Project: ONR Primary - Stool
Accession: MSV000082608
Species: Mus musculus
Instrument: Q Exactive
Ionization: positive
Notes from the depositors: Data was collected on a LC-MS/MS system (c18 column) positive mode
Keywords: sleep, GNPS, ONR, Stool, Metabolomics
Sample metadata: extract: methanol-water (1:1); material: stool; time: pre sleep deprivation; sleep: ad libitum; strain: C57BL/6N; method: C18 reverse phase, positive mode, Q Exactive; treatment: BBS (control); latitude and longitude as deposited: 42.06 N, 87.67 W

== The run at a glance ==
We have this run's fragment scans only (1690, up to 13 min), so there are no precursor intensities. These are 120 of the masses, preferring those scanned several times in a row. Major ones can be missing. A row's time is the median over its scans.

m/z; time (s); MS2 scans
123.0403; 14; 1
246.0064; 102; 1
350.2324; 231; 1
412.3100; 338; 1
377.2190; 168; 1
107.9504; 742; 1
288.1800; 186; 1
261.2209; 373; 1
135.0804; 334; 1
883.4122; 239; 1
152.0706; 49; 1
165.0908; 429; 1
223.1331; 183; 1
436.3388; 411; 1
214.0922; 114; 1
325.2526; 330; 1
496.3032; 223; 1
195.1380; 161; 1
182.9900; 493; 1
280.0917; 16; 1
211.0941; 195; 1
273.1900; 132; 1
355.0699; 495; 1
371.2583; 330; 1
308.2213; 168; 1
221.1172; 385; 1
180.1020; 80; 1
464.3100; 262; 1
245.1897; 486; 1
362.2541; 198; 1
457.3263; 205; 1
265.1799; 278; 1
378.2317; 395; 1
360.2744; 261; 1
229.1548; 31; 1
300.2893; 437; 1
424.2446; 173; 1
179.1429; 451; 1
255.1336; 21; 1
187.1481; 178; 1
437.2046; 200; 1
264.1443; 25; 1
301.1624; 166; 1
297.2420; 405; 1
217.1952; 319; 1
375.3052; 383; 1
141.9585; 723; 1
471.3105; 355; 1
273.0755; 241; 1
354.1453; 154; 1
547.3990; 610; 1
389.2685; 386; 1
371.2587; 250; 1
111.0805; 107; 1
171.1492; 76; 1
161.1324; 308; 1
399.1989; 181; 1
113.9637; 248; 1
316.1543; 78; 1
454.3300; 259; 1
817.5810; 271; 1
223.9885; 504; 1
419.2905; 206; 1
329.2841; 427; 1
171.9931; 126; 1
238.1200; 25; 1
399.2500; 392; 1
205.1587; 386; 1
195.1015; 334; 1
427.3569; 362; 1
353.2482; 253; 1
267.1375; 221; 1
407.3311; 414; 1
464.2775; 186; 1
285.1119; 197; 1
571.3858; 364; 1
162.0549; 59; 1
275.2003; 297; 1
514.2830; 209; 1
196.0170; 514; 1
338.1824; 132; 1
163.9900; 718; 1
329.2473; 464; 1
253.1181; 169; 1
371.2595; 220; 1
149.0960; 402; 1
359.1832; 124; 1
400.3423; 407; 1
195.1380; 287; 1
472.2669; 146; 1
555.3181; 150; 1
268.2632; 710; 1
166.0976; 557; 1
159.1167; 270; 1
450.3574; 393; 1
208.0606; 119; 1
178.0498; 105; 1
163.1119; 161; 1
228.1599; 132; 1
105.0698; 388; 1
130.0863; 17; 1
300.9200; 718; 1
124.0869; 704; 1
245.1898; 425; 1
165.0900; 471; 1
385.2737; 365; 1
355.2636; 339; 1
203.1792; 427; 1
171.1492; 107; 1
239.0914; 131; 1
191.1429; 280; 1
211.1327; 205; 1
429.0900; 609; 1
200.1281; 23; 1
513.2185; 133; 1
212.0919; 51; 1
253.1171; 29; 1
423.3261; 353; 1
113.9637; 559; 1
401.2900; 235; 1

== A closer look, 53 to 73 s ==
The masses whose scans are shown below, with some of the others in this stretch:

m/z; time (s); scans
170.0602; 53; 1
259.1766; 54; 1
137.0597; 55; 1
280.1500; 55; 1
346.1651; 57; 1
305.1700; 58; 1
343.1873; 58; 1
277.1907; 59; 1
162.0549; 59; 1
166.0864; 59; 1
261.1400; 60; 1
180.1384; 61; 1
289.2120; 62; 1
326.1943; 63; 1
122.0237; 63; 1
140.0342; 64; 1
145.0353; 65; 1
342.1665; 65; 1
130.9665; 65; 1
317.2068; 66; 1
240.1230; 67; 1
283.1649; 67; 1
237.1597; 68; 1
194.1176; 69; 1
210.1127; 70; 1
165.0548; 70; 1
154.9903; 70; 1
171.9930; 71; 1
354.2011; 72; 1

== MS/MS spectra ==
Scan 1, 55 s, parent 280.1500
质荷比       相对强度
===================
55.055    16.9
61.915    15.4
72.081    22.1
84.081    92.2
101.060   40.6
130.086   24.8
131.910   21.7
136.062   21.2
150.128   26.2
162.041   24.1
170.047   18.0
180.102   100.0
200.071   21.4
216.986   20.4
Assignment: Small ions: 150.128 C10H16N+, 136.062 C5H6N5+, 101.060 C5H9O2+, 84.081 C5H10N+, 72.081 C4H10N+, 55.055 C4H7+. Commonly read as 136.062 (protonated adenine), 84.081 (lysine or pipecolate immonium), though other structures fit. Formula: undetermined. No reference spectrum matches.

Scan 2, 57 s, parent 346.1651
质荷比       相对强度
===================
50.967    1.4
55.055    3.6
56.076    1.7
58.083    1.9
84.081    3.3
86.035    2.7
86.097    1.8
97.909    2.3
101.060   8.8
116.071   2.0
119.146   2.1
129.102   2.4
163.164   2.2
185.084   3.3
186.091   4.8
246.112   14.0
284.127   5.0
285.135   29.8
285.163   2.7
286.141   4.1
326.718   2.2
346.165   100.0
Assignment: Tentative composition C19H24NO5+. This scan alone may not settle the call. Estimated probability 0.83.
Peaks: m/z 55.055 C4H7+; m/z 84.081 C5H10N+; m/z 86.097 C5H12N+; m/z 101.060 C5H9O2+; m/z 116.071 C5H10NO2+; m/z 185.084 C12H11NO+•; m/z 186.091 C12H12NO+; m/z 246.112 C14H16NO3+; m/z 284.127 C17H18NO3+; m/z 346.165 C19H24NO5+ (precursor)

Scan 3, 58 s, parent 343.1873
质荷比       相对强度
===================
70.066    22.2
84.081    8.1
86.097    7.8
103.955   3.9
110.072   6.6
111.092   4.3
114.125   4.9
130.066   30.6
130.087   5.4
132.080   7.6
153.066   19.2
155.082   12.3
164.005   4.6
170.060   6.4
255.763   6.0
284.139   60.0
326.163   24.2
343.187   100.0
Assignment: [M+H]+ of C17H22N6O2; a weak lead is NC(N)=NCCCC1NC(=O)C(Cc2c[nH]c3ccccc23)NC1=O or something close to it. Estimated probability 0.54. Likely class: Indoles and derivatives.
Peaks: m/z 70.066 C4H8N+; m/z 84.081 C5H10N+; m/z 86.097 C5H12N+; m/z 110.072 C5H8N3+; m/z 111.092 C6H11N2+; m/z 130.066 C9H8N+; m/z 132.080 C9H10N+; m/z 153.066 C7H9N2O2+; m/z 155.082 C7H11N2O2+; m/z 170.060 C11H8NO+; m/z 284.139 C16H18N3O2+; m/z 343.187 C17H23N6O2+ (precursor)

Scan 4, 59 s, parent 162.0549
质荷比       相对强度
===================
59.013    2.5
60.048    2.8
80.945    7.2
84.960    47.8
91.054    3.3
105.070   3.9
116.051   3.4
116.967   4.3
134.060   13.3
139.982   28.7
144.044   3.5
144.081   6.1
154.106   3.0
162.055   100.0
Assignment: Tentative composition C9H8NO2+.

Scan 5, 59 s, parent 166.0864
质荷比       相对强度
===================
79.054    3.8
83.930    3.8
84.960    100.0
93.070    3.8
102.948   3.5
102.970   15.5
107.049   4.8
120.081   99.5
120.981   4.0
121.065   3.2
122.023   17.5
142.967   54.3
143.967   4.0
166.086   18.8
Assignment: Composition C9H12NO2+; not identified further.

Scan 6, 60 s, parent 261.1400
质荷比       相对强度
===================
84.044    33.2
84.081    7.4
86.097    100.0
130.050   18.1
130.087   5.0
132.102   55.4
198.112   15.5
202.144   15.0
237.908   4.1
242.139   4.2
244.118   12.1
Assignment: Small ions: 132.102 C6H14NO2+, 86.097 C5H12N+, 84.081 C5H10N+. Commonly read as 86.097 (leucine or isoleucine immonium), though other structures fit. Formula: undetermined. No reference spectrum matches.

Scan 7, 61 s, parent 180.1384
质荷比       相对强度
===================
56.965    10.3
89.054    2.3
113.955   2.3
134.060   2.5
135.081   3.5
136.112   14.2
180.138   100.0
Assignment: Composition C11H18NO+; not identified further. This scan alone may not settle the call. Estimated probability 0.97.
Peaks: m/z 135.081 C9H11O+; m/z 136.112 C9H14N+; m/z 180.138 C11H18NO+ (precursor)

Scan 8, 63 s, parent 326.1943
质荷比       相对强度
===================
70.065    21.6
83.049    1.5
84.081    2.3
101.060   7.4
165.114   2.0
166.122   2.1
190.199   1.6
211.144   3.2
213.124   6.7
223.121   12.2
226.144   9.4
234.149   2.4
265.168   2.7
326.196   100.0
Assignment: Small ions: 101.060 C5H9O2+, 84.081 C5H10N+, 83.049 C5H7O+, 70.065 C4H8N+. Commonly read as 70.065 (proline immonium), though other structures fit. Formula: undetermined. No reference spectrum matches.

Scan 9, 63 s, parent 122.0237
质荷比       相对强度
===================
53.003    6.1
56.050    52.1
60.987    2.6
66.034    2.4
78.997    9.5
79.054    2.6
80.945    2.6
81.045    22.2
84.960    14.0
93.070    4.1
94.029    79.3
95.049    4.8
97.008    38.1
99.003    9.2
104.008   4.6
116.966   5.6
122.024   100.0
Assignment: Losses from the precursor: CO to 94.029. Small ions: 94.029 C5H4NO+, 56.050 C3H6N+. Formula: undetermined. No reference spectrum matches.

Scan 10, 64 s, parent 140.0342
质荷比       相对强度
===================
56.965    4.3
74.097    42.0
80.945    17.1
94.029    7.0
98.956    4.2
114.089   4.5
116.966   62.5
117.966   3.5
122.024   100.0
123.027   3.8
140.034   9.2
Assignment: Ion C6H6NO3+, likely [M+H]+ of C6H5NO3; structure open.

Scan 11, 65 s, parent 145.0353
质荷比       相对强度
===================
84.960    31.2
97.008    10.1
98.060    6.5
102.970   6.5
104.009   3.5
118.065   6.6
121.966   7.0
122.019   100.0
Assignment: Formula: undetermined. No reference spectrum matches.

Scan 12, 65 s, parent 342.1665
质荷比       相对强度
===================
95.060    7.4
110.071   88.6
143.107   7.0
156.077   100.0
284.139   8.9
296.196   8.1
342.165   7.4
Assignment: Tentative composition C15H24N3O6+. This scan alone may not settle the call. Estimated probability 0.71.
Peaks: m/z 95.060 C5H7N2+; m/z 110.071 C5H8N3+; m/z 143.107 C8H15O2+; m/z 156.077 C6H10N3O2+; m/z 342.165 C15H24N3O6+ (precursor)

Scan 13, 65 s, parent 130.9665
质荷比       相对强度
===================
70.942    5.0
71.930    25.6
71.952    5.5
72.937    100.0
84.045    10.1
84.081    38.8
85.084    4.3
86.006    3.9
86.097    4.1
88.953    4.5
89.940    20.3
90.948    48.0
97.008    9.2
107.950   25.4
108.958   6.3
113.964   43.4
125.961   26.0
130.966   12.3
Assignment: Likely inorganic or metal-containing ion. Estimated probability 0.80.

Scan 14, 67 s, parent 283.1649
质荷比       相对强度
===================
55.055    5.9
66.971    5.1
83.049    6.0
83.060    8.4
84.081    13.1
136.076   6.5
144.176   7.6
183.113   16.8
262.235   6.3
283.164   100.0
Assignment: Ion C14H23N2O4+, likely [M+H]+ of C14H22N2O4; structure open. This scan alone may not settle the call. Estimated probability 0.73.
Peaks: m/z 55.055 C4H7+; m/z 83.049 C5H7O+; m/z 83.060 C4H7N2+; m/z 84.081 C5H10N+; m/z 136.076 C8H10NO+; m/z 183.113 C9H15N2O2+; m/z 283.164 C14H23N2O4+ (precursor)

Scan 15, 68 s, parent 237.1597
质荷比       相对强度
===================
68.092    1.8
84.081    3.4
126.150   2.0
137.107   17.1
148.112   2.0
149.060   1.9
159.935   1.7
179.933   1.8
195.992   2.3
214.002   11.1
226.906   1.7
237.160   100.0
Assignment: Composition C13H21N2O2+; not identified further. This scan alone may not settle the call. Estimated probability 0.92.
Peaks: m/z 84.081 C5H10N+; m/z 137.107 C8H13N2+; m/z 148.112 C10H14N+; m/z 149.060 C9H9O2+; m/z 237.160 C13H21N2O2+ (precursor)

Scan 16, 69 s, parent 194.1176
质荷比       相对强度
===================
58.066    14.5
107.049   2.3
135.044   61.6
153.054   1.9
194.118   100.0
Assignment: Ion C11H16NO2+, likely [M]+ of C11H16NO2; structure open. Estimated probability 0.88.
Peaks: m/z 58.066 C3H8N+; m/z 135.044 C8H7O2+; m/z 194.118 C11H16NO2+ (precursor)
Ranked candidates for C11H16NO2 [M]+: (4-carboxyphenyl)methyl-trimethylazanium, C[N+](C)(C)Cc1ccc(C(=O)O)cc1, p=0.50; (3-carboxyphenyl)methyl-trimethylazanium, C[N+](C)(C)Cc1cccc(C(=O)O)c1, p=0.06; not listed, p=0.44

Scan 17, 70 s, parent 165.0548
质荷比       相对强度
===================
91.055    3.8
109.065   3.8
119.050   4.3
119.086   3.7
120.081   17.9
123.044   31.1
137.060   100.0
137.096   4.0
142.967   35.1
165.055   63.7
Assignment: Losses from the precursor: CO to 137.060, C2H2O to 123.044. Small ions: 123.044 C7H7O2+. Formula: undetermined. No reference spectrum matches.

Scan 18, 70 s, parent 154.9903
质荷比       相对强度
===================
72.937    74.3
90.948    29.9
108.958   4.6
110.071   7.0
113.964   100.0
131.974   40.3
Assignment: Likely inorganic or metal-containing ion. Estimated probability 0.80.

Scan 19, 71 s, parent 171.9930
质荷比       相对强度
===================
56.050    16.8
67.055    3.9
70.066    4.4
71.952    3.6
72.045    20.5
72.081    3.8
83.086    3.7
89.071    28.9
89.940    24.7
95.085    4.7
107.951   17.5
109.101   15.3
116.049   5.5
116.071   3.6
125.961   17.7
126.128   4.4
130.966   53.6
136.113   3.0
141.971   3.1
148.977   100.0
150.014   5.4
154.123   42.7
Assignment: Likely inorganic or metal-containing ion. Estimated probability 0.80.

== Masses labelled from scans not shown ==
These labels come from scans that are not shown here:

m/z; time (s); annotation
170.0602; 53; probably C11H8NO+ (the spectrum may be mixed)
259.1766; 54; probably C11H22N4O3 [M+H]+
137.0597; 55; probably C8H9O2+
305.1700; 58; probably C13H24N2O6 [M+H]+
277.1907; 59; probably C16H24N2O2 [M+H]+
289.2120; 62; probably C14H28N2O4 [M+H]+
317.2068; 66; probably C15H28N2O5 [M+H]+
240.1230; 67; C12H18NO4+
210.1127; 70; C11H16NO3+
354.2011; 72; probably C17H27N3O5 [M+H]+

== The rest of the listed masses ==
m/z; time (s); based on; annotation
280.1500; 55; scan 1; unassigned
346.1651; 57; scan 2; tentatively C19H24NO5+
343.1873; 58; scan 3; tentatively NC(N)=NCCCC1NC(=O)C(Cc2c[nH]c3ccccc23)NC1=O or an isomer, C17H22N6O2 [M+H]+
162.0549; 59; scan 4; tentatively C9H8NO2+
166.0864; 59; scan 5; probably C9H12NO2+
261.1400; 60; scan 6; unassigned
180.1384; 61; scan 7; probably C11H18NO+
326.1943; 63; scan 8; unassigned
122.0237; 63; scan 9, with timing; probably [M+H-H2O]+ of the molecule that gives 140.0342 (C6H5NO3)
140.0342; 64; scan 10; probably C6H5NO3 [M+H]+
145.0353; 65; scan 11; unassigned
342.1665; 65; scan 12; tentatively C15H24N3O6+
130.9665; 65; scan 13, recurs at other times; probably an inorganic or metal-containing ion (perhaps background, or a peak's tail)
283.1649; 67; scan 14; probably C14H22N2O4 [M+H]+
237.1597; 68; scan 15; probably C13H21N2O2+
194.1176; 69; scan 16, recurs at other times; probably C11H16NO2 [M]+ (perhaps background, or a peak's tail)
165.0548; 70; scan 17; unassigned
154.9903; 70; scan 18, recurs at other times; probably an inorganic or metal-containing ion (perhaps background, or a peak's tail)
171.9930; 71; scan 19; probably an inorganic or metal-containing ion

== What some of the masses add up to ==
- At 64 s, 2 masses probably come from one molecule, C6H5NO3: 140.0342 [M+H]+ and 122.0237 [M+H-H2O]+.